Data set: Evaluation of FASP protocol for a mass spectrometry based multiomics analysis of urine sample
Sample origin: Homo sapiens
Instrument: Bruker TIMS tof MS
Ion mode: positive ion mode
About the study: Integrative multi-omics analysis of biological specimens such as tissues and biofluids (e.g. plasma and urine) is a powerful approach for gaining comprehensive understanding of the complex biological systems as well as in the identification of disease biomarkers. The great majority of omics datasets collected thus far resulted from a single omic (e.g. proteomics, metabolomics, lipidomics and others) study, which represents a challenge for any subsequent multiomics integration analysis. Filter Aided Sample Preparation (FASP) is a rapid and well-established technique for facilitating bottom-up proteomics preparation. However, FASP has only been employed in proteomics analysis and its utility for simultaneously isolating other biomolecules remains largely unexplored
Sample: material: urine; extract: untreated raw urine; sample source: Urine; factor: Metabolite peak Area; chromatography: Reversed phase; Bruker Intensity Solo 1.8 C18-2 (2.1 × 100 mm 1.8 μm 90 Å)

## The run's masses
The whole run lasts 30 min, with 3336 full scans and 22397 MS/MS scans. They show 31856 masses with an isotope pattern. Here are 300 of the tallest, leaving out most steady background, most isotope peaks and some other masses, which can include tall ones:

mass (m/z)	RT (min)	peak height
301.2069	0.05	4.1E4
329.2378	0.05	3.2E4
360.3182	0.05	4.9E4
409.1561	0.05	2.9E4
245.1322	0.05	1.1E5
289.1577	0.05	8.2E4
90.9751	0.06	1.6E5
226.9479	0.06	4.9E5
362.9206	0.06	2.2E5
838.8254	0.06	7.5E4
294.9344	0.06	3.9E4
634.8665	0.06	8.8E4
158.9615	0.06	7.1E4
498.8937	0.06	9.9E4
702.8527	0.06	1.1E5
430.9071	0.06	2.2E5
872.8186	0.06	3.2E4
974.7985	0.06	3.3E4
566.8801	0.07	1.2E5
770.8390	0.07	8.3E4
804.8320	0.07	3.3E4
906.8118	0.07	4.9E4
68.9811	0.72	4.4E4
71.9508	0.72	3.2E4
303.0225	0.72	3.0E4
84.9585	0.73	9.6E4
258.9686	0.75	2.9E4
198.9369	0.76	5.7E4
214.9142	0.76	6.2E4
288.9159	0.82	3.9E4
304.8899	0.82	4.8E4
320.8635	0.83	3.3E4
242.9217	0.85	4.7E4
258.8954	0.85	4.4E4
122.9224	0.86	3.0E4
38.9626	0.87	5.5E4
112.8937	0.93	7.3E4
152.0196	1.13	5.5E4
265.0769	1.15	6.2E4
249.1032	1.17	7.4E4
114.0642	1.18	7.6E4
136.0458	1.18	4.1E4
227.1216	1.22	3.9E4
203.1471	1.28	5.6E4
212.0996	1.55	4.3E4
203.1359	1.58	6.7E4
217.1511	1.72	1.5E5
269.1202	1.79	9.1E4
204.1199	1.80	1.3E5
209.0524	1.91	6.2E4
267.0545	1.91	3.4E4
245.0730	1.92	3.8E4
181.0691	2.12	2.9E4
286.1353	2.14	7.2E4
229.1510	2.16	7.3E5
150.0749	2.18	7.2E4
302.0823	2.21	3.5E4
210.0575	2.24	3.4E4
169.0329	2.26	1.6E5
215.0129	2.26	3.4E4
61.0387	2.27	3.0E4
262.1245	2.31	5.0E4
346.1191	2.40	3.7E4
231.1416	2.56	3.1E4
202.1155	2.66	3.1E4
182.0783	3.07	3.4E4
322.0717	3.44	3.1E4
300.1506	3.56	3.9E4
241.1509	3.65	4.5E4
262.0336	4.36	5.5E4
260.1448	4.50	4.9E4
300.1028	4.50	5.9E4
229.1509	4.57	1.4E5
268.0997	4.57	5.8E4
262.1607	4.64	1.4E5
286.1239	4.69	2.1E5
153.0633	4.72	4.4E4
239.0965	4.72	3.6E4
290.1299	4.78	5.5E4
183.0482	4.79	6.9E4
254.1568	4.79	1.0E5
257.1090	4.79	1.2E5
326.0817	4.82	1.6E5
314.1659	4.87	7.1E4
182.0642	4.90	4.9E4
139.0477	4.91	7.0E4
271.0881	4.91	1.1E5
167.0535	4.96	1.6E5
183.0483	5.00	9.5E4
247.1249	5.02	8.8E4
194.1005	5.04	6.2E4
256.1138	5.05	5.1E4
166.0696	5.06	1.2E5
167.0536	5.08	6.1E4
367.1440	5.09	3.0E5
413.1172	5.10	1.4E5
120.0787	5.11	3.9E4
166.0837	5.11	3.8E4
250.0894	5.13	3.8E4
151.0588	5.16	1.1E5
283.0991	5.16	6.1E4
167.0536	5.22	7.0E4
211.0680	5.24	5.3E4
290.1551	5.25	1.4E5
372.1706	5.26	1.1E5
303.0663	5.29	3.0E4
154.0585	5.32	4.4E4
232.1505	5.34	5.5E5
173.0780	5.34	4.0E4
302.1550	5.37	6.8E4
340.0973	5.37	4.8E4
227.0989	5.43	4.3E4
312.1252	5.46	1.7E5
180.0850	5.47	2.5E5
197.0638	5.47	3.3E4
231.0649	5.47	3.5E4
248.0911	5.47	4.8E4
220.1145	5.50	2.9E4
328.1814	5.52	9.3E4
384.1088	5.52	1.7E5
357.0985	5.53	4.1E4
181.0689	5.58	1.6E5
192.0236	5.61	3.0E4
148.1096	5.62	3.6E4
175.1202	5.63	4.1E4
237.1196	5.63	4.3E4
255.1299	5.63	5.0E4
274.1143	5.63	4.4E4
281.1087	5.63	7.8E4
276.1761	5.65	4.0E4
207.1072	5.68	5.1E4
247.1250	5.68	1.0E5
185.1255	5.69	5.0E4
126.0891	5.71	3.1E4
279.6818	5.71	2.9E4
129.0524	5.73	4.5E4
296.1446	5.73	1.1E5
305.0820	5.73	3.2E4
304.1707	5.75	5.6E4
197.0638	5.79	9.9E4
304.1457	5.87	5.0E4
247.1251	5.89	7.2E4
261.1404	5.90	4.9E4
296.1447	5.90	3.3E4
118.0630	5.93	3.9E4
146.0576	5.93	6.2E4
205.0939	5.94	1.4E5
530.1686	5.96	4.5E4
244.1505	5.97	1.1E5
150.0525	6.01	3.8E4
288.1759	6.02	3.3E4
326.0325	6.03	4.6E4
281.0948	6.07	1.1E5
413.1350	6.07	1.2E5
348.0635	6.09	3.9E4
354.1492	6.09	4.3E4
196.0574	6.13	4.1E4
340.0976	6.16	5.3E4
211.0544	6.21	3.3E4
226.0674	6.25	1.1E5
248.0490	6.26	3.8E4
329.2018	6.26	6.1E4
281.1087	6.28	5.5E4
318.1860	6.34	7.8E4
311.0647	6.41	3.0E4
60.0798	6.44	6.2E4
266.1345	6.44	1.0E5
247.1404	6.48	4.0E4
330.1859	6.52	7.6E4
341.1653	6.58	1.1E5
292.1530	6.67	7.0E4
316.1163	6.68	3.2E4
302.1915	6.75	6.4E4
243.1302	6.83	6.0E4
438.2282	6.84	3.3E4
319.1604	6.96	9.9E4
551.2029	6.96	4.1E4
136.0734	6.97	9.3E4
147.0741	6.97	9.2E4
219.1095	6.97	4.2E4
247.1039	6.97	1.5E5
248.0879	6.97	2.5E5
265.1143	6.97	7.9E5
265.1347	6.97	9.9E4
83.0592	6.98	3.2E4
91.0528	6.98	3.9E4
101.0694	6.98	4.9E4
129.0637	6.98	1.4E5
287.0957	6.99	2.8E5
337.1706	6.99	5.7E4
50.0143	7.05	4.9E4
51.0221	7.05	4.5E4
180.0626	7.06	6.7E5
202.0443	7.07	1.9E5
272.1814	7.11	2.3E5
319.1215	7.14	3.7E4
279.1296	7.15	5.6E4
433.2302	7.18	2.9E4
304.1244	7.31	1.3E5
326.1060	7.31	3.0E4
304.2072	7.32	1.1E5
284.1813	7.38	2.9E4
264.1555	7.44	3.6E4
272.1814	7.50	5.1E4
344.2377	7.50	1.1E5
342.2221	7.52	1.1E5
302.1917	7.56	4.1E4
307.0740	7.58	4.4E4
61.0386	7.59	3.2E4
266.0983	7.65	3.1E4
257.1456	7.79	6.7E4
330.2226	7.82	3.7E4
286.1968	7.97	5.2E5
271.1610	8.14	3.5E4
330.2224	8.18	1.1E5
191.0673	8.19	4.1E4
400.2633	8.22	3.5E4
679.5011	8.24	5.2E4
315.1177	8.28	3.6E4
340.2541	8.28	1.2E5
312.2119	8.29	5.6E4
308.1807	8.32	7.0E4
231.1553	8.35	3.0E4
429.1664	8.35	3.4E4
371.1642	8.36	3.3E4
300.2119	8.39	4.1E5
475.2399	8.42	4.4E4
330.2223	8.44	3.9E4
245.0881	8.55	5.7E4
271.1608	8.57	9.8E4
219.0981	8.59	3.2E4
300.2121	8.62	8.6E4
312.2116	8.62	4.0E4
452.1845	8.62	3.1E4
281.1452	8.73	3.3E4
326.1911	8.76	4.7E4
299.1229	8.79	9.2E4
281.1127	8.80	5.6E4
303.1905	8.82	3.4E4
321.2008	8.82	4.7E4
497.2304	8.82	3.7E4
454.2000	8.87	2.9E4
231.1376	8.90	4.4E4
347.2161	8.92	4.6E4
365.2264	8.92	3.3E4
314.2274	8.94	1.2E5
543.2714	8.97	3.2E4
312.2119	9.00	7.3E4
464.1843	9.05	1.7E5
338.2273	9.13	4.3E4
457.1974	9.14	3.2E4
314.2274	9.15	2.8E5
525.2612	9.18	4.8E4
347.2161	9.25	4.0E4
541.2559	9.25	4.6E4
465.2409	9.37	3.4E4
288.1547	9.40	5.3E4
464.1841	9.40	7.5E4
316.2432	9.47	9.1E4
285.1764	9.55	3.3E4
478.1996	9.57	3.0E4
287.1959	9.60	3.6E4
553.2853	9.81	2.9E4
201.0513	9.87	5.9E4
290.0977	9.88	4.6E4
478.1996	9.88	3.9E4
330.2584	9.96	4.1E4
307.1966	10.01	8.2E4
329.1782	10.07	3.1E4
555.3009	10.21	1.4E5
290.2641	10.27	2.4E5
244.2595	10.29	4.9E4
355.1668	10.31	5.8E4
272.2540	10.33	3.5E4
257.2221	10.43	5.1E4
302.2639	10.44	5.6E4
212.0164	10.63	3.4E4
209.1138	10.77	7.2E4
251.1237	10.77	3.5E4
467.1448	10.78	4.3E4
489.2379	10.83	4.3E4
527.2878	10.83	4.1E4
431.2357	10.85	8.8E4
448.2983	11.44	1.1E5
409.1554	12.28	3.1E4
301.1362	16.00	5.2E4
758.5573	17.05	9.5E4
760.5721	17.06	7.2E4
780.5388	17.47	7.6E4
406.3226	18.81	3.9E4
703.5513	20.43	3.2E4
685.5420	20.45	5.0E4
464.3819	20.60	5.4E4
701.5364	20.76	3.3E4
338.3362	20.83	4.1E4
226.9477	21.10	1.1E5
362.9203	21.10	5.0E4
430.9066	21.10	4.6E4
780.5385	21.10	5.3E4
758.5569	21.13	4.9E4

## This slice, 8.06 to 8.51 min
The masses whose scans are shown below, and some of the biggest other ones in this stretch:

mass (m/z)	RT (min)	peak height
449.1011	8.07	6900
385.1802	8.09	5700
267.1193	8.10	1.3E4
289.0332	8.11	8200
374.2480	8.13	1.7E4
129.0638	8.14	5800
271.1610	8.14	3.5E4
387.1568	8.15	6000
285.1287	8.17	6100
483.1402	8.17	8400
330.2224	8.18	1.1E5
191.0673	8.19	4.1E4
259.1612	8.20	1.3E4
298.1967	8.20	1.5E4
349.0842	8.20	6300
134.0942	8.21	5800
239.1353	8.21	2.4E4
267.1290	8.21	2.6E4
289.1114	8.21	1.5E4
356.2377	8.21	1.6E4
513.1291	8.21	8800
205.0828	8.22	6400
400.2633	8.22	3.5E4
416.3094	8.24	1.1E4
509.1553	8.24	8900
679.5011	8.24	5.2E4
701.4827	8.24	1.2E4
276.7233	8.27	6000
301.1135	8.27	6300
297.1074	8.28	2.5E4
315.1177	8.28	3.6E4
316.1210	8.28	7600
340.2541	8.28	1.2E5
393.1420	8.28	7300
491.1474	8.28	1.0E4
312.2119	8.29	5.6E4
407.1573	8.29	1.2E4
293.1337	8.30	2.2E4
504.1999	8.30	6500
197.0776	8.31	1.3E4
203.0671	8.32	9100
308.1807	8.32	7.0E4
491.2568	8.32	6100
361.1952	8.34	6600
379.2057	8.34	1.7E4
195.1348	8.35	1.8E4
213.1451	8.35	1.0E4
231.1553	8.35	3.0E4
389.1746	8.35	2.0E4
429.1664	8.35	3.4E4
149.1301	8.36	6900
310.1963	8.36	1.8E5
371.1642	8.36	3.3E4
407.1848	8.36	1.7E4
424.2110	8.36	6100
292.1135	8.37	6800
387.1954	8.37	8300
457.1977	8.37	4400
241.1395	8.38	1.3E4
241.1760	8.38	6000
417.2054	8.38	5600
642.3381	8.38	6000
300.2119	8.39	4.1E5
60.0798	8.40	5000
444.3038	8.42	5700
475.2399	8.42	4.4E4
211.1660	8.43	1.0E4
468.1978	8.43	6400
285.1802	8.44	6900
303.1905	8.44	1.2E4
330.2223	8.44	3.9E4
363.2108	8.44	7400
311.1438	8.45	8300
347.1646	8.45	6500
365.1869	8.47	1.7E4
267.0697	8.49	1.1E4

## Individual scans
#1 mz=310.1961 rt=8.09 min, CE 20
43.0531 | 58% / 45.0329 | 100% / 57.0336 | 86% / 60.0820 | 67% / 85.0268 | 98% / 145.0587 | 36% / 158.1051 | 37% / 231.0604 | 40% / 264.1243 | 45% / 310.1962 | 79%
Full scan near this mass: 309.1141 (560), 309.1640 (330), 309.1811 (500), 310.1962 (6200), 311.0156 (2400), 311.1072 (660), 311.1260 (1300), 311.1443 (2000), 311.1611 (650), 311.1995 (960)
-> Tentative composition C17H28NO4+. This scan alone may not settle the call.

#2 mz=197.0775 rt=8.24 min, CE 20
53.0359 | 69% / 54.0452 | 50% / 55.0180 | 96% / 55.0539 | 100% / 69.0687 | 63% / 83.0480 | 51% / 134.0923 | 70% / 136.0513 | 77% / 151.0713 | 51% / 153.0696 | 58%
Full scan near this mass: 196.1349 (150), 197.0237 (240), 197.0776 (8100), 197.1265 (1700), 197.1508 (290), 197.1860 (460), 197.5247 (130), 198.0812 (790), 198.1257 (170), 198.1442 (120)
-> The ion is C10H13O4+. This scan alone may not settle the call. Estimated probability 0.97.
Peak assignments: 83.0480 C5H7O+; 69.0687 C5H9+; 55.0539 C4H7+; 55.0180 C3H3O+
Ranked candidates for C10H12O4 [M+H]+: 2,4,5-Trimethoxybenzaldehyde, COc1cc(OC)c(OC)cc1C=O: 0.07; p-Benzoquinone, 2,5-dimethoxy-3,6-dimethyl-, COC1=C(C)C(=O)C(OC)=C(C)C1=O: 0.05; 4,5-dimethoxy-3,6-dimethylcyclohexa-3,5-diene-1,2-dione, COC1=C(C)C(=O)C(=O)C(C)=C1OC: 0.04; Aurantiogliocladin, COC1=C(OC)C(=O)C(C)=C(C)C1=O: 0.03; other: 0.81

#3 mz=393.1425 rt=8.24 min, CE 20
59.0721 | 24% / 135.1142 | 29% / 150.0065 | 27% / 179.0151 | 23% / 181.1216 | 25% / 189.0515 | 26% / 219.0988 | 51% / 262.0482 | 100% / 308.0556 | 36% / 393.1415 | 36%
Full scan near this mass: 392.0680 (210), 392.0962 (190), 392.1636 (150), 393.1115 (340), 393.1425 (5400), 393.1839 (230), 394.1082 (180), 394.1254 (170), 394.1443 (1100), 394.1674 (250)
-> No confident match or formula.

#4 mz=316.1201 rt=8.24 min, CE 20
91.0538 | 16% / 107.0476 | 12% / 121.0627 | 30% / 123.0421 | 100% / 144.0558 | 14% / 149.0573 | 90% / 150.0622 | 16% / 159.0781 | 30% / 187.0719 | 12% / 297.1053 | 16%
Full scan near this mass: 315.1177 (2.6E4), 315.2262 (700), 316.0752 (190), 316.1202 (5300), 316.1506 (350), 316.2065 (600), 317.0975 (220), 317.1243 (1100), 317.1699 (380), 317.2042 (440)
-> No annotation.

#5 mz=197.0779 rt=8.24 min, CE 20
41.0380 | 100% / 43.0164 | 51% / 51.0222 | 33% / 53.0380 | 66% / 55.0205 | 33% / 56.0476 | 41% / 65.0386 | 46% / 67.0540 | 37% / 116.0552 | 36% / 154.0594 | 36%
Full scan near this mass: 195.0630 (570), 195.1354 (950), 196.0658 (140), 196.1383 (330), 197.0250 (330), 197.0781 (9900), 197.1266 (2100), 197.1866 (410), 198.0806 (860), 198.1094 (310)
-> The ion is C10H13O4+. This scan alone may not settle the call. Estimated probability 0.96.
Peak assignments: 67.0540 C5H7+; 65.0386 C5H5+; 53.0380 C4H5+; 51.0222 C4H3+; 43.0164 C2H3O+; 41.0380 C3H5+

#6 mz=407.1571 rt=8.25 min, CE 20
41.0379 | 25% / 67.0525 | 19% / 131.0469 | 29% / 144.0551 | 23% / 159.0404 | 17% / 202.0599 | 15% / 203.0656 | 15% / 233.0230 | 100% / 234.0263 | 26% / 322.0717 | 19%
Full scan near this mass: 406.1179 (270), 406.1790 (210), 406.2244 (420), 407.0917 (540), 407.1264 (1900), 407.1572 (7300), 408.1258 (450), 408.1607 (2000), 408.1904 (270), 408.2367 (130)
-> By mass alone: 41.0379 C3H5+. Candidate ion formulas, none certain: C23H23N2O5+, score 0.22.

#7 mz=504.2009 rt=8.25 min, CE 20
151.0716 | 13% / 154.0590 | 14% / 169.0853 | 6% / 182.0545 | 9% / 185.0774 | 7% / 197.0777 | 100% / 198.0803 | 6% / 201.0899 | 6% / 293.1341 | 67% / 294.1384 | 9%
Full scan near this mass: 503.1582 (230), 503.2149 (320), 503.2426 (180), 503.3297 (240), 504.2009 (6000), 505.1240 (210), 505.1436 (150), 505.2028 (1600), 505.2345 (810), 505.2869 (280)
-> Ion C22H34NO12+, likely [M+NH4]+ of C22H30O12; structure open. This scan alone may not settle the call. Estimated probability 0.92.
Peak assignments: 293.1341 C16H21O5+; 201.0899 C13H13O2+; 197.0777 C10H13O4+; 169.0853 C9H13O3+

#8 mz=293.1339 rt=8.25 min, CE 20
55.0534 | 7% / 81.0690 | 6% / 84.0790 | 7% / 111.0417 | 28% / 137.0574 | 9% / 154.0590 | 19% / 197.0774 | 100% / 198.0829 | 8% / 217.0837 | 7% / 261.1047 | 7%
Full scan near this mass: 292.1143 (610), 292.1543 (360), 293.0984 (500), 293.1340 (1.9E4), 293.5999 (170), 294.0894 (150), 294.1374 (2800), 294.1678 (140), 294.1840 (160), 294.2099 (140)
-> By mass alone: 84.0790 C5H10N+, 55.0534 C4H7+.

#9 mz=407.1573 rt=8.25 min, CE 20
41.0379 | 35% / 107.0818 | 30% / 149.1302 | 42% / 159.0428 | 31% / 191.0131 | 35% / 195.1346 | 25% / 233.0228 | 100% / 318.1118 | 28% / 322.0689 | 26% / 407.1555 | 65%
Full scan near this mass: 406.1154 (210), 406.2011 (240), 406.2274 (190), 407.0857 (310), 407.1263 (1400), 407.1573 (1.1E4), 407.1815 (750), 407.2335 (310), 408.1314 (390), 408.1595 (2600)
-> By mass alone: 41.0379 C3H5+.

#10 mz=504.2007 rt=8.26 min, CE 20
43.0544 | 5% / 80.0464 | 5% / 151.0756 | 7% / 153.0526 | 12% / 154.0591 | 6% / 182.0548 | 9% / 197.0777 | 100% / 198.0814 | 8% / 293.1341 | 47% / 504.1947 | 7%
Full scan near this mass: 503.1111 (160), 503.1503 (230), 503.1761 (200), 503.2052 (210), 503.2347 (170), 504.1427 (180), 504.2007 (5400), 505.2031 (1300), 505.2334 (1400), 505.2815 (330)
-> Ion C22H34NO12+, likely [M+NH4]+ of C22H30O12; structure open. This scan alone may not settle the call. Estimated probability 0.92.
Peak assignments: 293.1341 C16H21O5+; 197.0777 C10H13O4+; 153.0526 C8H9O3+; 151.0756 C9H11O2+; 43.0544 C3H7+

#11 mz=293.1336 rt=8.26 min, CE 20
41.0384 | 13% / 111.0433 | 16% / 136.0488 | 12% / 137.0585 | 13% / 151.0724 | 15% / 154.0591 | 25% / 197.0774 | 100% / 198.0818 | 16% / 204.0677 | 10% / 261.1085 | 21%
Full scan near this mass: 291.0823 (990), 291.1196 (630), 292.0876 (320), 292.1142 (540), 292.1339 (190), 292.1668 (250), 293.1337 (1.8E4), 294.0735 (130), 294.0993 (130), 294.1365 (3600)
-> Precursor loses CH4O to 261.1085. By mass alone: 41.0384 C3H5+.

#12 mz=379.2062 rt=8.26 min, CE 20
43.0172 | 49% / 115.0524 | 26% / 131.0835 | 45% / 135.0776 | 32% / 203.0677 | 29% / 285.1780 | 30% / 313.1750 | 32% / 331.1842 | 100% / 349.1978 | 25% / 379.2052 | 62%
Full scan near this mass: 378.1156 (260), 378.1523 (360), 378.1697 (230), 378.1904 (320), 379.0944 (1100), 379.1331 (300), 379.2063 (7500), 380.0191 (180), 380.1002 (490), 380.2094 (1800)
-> Tentative composition C21H31O6+. This scan alone may not settle the call. Estimated probability 0.83.
Peak assignments: 379.2052 C21H31O6+ precursor; 349.1978 C20H29O5+; 313.1750 C20H25O3+; 203.0677 C12H11O3+; 131.0835 C10H11+; 115.0524 C9H7+; 43.0172 C2H3O+
Ranked candidates for C21H30O6 [M+H]+: 6-beta-Hydroxycortisol, CC12CCC(=O)C=C1C(O)CC1C2C(O)CC2(C)C1CCC2(O)C(=O)CO: 0.17; 18-hydroxycortisol, CC12CCC(=O)C=C1CCC1C2C(O)CC2(CO)C1CCC2(O)C(=O)CO: 0.03; other: 0.80

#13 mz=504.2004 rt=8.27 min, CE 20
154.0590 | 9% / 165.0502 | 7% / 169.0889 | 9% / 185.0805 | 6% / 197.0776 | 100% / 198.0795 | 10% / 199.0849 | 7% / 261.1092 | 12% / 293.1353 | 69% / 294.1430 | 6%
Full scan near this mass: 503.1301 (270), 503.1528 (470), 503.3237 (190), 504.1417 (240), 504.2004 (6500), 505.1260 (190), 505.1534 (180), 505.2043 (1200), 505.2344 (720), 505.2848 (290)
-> Ion C22H34NO12+, likely [M+NH4]+ of C22H30O12; structure open. This scan alone may not settle the call. Estimated probability 0.91.
Peak assignments: 293.1353 C16H21O5+; 261.1092 C15H17O4+; 197.0776 C10H13O4+; 185.0805 C9H13O4+

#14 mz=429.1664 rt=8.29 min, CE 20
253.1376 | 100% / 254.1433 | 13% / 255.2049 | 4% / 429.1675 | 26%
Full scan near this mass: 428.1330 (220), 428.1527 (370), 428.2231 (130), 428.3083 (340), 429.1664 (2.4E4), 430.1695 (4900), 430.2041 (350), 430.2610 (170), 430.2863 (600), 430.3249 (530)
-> The ion is C18H30NaO10+. Estimated probability 0.98.
Peak assignments: 429.1675 C18H30NaO10+ precursor; 253.1376 C12H22NaO4+

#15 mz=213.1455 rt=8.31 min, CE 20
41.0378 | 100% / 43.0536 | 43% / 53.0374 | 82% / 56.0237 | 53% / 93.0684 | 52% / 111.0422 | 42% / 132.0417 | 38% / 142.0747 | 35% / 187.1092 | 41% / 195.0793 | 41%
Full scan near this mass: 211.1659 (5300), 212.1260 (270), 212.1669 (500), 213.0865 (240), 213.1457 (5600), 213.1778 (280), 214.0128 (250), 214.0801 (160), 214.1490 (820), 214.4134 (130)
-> The ion is C12H21O3+. This ion alone may not settle the call. Estimated probability 0.92.
Peak assignments: 111.0422 C6H7O2+; 93.0684 C7H9+; 53.0374 C4H5+; 43.0536 C3H7+; 41.0378 C3H5+

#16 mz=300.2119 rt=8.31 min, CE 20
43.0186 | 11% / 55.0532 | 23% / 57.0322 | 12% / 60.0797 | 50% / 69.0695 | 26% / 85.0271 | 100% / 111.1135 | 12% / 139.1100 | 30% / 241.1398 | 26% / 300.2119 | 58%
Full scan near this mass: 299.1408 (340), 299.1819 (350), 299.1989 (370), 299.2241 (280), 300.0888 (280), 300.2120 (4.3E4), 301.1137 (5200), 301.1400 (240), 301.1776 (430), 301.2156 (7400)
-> The ion is C16H30NO4+. Estimated probability 1.00.
Peak assignments: 300.2119 C16H30NO4+ precursor; 241.1398 C13H21O4+; 139.1100 C9H15O+; 85.0271 C4H5O2+; 69.0695 C5H9+; 60.0797 C3H10N+; 57.0322 C3H5O+; 55.0532 C4H7+; 43.0186 C2H3O+

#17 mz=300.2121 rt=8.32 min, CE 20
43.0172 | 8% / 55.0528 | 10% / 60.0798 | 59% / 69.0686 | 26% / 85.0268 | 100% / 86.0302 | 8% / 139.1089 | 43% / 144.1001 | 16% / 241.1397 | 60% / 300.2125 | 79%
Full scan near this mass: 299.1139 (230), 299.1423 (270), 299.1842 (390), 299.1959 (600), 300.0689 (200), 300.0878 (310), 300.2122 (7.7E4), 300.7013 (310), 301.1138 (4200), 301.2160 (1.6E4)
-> The ion is C16H30NO4+. Estimated probability 1.00.
Peak assignments: 300.2125 C16H30NO4+ precursor; 241.1397 C13H21O4+; 144.1001 C7H14NO2+; 85.0268 C4H5O2+; 69.0686 C5H9+; 60.0798 C3H10N+; 55.0528 C4H7+; 43.0172 C2H3O+

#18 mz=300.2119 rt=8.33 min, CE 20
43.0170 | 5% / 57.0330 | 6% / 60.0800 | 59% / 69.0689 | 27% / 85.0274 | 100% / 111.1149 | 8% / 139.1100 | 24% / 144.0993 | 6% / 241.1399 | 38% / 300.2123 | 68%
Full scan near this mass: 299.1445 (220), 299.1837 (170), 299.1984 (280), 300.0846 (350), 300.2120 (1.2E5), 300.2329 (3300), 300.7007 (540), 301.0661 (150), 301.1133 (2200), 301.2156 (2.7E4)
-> The ion is C16H30NO4+. Estimated probability 1.00. Class: Fatty Acyls.
Peak assignments: 300.2123 C16H30NO4+ precursor; 241.1399 C13H21O4+; 144.0993 C7H14NO2+; 139.1100 C9H15O+; 111.1149 C8H15+; 85.0274 C4H5O2+; 69.0689 C5H9+; 60.0800 C3H10N+; 57.0330 C3H5O+; 43.0170 C2H3O+

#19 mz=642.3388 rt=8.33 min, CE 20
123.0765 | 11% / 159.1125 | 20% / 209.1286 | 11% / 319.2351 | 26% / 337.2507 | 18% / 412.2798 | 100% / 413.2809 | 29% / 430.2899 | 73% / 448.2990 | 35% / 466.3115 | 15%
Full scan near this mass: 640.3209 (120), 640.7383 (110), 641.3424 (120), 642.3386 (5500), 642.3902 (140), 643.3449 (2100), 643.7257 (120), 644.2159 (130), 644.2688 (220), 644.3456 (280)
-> Tentative composition C32H52NO12+. This scan alone may not settle the call. Estimated probability 0.70.
Peak assignments: 466.3115 C26H44NO6+; 448.2990 C26H42NO5+; 337.2507 C24H33O+
Ranked candidates for C32H51NO12 [M+H]+: CC(CCC(=O)NCC(=O)O)C1CCC2C3C(O)CC4CC(OC5OC(C(=O)O)C(O)C(O)C5O)CCC4(C)C3CC(O)C12C: 0.24; CC(CCC(=O)NCC(=O)O)C1CCC2C3CCC4CC(OC5OC(C(=O)O)C(O)C(O)C5O)CC(O)C4(C)C3CC(O)C12C: 0.04; other: 0.72

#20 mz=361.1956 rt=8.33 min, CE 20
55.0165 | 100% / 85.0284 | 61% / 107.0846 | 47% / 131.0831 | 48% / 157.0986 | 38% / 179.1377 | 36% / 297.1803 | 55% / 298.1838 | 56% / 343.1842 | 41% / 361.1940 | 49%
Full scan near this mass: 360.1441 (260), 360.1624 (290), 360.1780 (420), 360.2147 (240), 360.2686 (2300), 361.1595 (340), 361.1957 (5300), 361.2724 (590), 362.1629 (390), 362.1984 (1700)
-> Tentative composition C21H29O5+. This scan alone may not settle the call. Estimated probability 0.78.
Peak assignments: 297.1803 C20H25O2+; 157.0986 C12H13+; 131.0831 C10H11+; 107.0846 C8H11+; 85.0284 C4H5O2+; 55.0165 C3H3O+

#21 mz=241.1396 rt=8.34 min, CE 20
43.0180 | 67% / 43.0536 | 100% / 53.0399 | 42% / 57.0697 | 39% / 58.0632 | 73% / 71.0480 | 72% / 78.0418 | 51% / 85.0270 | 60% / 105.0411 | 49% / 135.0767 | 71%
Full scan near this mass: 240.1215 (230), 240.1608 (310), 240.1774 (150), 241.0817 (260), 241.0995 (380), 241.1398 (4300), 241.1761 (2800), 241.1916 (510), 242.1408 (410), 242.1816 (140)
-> Appears at about the same time as scan 16, whose fragments include this mass, so it may be a piece broken off in the ion source. From this scan alone: The ion is C13H21O4+. Possibly formed in the source. Estimated probability 0.98.
Peak assignments: 85.0270 C4H5O2+; 71.0480 C4H7O+; 57.0697 C4H9+; 53.0399 C4H5+; 43.0536 C3H7+; 43.0180 C2H3O+

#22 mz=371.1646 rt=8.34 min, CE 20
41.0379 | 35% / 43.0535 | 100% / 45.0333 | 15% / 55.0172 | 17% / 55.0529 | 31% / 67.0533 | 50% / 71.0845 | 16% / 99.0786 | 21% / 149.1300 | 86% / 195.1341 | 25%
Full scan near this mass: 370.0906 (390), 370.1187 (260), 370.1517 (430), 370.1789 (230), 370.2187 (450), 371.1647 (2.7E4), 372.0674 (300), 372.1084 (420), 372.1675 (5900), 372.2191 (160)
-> Tentative composition C18H27O8+. This scan alone may not settle the call. Estimated probability 0.78.
Peak assignments: 149.1300 C11H17+; 99.0786 C6H11O+; 71.0845 C5H11+; 67.0533 C5H7+; 55.0529 C4H7+; 55.0172 C3H3O+; 45.0333 C2H5O+; 43.0535 C3H7+; 41.0379 C3H5+

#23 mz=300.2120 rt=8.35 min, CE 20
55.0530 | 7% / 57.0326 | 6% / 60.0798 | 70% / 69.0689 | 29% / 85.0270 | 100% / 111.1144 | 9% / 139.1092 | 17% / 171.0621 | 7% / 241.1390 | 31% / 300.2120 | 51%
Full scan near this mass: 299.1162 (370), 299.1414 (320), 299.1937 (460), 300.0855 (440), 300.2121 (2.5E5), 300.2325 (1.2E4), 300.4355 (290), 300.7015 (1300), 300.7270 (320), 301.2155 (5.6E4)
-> The ion is C16H30NO4+. Estimated probability 1.00. Class: Fatty Acyls.
Peak assignments: 300.2120 C16H30NO4+ precursor; 139.1092 C9H15O+; 111.1144 C8H15+; 85.0270 C4H5O2+; 69.0689 C5H9+; 60.0798 C3H10N+; 57.0326 C3H5O+; 55.0530 C4H7+

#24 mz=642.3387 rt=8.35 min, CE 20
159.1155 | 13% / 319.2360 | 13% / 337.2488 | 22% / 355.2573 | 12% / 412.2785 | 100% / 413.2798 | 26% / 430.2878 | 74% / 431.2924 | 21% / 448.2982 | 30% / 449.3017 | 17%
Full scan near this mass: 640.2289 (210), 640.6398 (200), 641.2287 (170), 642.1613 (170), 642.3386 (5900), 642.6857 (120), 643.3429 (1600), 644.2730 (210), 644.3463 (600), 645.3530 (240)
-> Ion C32H52NO12+, likely [M+H]+ of C32H51NO12; structure open. Estimated probability 0.71.
Peak assignments: 449.3017 C30H41O3+; 448.2982 C26H42NO5+; 355.2573 C24H35O2+; 337.2488 C24H33O+; 159.1155 C12H15+
Ranked candidates for C32H51NO12 [M+H]+: CC(CCC(=O)NCC(=O)O)C1CCC2C3C(O)CC4CC(OC5OC(C(=O)O)C(O)C(O)C5O)CCC4(C)C3CC(O)C12C: 0.38; CC(CCC(=O)NCC(=O)O)C1CCC2C3CCC4CC(OC5OC(C(=O)O)C(O)C(O)C5O)CC(O)C4(C)C3CC(O)C12C: 0.07; other: 0.55

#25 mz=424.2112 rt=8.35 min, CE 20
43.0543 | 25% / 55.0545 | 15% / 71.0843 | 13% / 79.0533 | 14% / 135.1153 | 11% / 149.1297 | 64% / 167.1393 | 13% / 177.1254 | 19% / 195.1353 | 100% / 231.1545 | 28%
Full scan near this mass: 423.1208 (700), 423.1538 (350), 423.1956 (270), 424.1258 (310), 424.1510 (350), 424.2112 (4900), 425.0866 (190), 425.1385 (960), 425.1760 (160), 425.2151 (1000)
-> Elutes with scan 14, and together they fit one molecule, C18H30O10, as [M+Na]+ there and [M+NH4]+ here. So this ion is probably C18H34NO10+.
Peak assignments: 195.1353 C12H19O2+; 177.1254 C12H17O+; 135.1153 C10H15+; 79.0533 C6H7+; 71.0843 C5H11+; 55.0545 C4H7+; 43.0543 C3H7+

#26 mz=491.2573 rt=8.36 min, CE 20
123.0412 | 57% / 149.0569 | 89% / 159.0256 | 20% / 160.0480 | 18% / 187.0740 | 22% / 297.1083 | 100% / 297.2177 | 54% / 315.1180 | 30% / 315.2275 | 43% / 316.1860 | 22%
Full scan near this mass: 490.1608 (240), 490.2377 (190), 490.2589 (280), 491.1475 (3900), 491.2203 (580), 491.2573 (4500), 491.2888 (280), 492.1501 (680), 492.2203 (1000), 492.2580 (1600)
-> Precursor loses C6H8O6 to 315.2275. The spectrum may be mixed.

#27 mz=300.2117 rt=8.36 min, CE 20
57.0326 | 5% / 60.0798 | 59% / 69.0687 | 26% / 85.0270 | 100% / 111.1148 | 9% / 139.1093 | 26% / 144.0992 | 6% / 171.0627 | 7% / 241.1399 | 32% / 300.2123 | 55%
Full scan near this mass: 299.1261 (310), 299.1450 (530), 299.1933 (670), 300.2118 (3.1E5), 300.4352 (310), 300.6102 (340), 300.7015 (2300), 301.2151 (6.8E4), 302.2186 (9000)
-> The ion is C16H30NO4+. Estimated probability 1.00.
Peak assignments: 300.2123 C16H30NO4+ precursor; 241.1399 C13H21O4+; 171.0627 C8H11O4+; 139.1093 C9H15O+; 111.1148 C8H15+; 85.0270 C4H5O2+; 69.0687 C5H9+; 60.0798 C3H10N+; 57.0326 C3H5O+

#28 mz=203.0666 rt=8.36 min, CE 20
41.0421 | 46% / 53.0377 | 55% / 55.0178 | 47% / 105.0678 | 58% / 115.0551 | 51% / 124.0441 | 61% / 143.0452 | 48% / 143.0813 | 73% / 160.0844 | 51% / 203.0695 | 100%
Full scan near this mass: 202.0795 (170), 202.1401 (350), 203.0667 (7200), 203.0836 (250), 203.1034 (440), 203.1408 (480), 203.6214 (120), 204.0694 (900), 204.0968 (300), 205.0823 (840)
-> Appears at about the same time as scan 12, whose fragments include this mass, so it may be a piece formed before the scan. From this scan alone: The ion is C12H11O3+. This scan alone may not settle the call.

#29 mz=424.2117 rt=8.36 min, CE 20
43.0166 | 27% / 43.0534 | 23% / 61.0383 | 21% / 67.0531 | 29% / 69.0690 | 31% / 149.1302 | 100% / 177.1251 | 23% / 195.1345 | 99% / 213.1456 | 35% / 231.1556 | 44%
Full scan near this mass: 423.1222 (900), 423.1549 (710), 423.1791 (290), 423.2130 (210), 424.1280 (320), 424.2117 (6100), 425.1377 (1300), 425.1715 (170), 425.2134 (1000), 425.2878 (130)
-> Elutes with scan 14, and together they fit one molecule, C18H30O10, as [M+Na]+ there and [M+NH4]+ here. That would make the ion C18H34NO10+.
Peak assignments: 231.1556 C12H23O4+; 213.1456 C12H21O3+; 177.1251 C12H17O+; 149.1302 C11H17+; 69.0690 C5H9+; 67.0531 C5H7+; 43.0534 C3H7+; 43.0166 C2H3O+

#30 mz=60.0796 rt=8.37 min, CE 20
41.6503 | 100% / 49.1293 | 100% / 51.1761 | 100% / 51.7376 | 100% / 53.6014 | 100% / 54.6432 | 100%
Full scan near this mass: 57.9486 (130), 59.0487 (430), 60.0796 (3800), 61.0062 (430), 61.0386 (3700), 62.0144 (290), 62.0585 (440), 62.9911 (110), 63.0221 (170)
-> The ion is C3H10N+. Possibly formed in the source. Much of the strong signal is not assigned to this ion.

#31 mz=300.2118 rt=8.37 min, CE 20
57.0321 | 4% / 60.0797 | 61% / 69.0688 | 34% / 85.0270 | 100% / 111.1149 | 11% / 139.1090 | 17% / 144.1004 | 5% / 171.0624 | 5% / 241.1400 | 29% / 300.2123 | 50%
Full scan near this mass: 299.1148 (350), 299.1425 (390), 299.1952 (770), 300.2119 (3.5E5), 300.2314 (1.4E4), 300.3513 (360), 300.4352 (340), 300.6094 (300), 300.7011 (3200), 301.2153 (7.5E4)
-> The ion is C16H30NO4+. Estimated probability 1.00.
Peak assignments: 300.2123 C16H30NO4+ precursor; 241.1400 C13H21O4+; 171.0624 C8H11O4+; 144.1004 C7H14NO2+; 111.1149 C8H15+; 85.0270 C4H5O2+; 69.0688 C5H9+; 60.0797 C3H10N+; 57.0321 C3H5O+

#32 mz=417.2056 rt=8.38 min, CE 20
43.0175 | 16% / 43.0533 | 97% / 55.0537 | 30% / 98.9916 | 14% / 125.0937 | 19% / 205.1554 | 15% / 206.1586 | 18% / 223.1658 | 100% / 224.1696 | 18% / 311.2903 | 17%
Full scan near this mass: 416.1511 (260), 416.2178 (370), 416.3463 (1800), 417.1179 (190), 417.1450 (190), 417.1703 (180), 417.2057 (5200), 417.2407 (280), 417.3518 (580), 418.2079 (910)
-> Tentative composition C20H33O9+. This scan alone may not settle the call. Estimated probability 0.81.
Peak assignments: 223.1658 C14H23O2+; 205.1554 C14H21O+; 125.0937 C8H13O+; 55.0537 C4H7+; 43.0533 C3H7+; 43.0175 C2H3O+

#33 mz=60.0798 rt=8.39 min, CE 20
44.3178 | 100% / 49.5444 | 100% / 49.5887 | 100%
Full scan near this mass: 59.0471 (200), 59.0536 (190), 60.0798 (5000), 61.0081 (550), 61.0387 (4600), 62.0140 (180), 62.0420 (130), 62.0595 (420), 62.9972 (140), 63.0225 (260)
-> Tentative composition C3H10N+. Possibly formed in the source. Much of the strong signal is not assigned to this ion.

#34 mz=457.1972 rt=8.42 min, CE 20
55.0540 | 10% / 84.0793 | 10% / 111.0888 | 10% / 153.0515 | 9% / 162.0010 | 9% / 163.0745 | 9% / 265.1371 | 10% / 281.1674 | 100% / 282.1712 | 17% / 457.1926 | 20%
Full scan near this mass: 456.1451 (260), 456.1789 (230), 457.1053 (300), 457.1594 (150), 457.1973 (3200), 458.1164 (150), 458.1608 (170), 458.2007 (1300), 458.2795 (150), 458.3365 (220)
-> Precursor loses C6H8O6 to 281.1674. By mass alone: 84.0793 C5H10N+, 55.0540 C4H7+.

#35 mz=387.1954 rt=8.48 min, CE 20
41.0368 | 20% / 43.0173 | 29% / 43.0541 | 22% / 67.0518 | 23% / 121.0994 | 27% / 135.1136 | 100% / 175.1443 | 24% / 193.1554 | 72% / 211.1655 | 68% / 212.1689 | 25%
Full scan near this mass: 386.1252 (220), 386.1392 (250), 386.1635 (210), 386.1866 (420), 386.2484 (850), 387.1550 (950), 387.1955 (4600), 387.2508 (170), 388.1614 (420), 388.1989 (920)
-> The ion is C19H31O8+. This scan alone may not settle the call. Much of the strong signal is not assigned to this ion.

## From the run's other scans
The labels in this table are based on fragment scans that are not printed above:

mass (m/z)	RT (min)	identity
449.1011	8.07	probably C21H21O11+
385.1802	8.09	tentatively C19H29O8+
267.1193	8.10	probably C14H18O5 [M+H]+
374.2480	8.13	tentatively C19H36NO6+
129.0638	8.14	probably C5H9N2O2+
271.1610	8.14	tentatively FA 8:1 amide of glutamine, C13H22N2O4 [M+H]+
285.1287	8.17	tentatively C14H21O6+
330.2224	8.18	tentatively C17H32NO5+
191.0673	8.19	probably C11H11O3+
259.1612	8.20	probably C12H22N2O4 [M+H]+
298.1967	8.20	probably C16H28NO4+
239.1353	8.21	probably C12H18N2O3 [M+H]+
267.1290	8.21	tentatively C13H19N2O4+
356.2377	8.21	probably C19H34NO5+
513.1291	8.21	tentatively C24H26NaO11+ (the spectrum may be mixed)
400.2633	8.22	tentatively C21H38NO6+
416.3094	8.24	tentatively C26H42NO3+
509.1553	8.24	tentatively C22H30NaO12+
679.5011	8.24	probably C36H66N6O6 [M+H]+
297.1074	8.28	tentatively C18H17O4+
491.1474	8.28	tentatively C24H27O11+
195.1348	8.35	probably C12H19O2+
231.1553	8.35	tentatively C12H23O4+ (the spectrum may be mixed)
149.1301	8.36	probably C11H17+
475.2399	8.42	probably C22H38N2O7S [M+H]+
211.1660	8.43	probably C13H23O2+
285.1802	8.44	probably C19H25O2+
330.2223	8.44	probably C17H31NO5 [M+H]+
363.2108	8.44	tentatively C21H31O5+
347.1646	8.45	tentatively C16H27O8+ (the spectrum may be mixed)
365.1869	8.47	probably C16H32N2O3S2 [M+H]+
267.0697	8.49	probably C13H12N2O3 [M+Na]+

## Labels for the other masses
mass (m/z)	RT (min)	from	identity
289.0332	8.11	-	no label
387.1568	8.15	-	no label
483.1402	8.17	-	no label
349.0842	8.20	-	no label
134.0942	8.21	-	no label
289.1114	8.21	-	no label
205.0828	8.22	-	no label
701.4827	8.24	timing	probably [M+Na]+ of the molecule that gives 679.5011 (C36H66N6O6)
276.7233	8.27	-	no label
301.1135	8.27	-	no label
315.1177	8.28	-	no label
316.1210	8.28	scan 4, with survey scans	probably an isotope peak of 315.1177
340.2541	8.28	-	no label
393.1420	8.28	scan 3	no label
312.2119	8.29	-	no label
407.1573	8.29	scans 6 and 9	no label
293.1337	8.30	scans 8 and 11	no label
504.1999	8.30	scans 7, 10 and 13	probably C22H30O12 [M+NH4]+
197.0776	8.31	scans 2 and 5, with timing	C10H13O4+, probably an in-source fragment of the molecule that gives 504.1999 (C22H30O12)
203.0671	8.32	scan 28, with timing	C12H11O3+, probably an in-source fragment of the molecule that gives 379.2057 (tentatively C21H31O6+)
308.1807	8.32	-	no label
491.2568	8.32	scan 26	no label
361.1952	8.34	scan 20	tentatively C21H29O5+
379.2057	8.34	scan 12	tentatively C21H31O6+
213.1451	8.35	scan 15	probably C12H21O3+
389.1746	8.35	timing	probably [M+H-H2O]+ of the molecule that gives 424.2110 (C18H30O10)
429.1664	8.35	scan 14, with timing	probably [M+Na]+ of the molecule that gives 424.2110 (C18H30O10)
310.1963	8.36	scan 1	tentatively C17H28NO4+
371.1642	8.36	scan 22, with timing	probably [M+H-2H2O]+ of the molecule that gives 424.2110 (C18H30O10)
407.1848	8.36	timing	probably [M+H]+ of the molecule that gives 424.2110 (C18H30O10)
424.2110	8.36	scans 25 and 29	probably C18H30O10 [M+NH4]+
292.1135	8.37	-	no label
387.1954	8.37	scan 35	probably C19H31O8+ (the spectrum may be mixed)
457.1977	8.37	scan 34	no label
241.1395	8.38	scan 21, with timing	C13H21O4+, probably an in-source fragment of the molecule that gives 300.2119 (C16H30NO4+)
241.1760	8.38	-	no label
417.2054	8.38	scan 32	tentatively C20H33O9+
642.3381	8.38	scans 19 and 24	probably C32H51NO12 [M+H]+
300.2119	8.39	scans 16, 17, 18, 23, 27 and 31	C16H30NO4+
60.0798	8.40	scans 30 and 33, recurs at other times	probably C3H10N+ (the spectrum may be mixed) (perhaps background, or a peak's tail)
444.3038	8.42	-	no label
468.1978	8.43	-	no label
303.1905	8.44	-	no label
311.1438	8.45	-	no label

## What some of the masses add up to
- At 8.24 min, 2 masses probably come from one molecule, C36H66N6O6: 679.5011 [M+H]+ and 701.4827 [M+Na]+.
- At 8.30 min, 2 masses probably come from one molecule, C22H30O12: 504.1999 [M+NH4]+ and 197.0776 fragment.
- At 8.36 min, 5 masses probably come from one molecule, C18H30O10: 424.2110 [M+NH4]+, 407.1848 [M+H]+, 429.1664 [M+Na]+, 389.1746 [M+H-H2O]+ and 371.1642 [M+H-2H2O]+.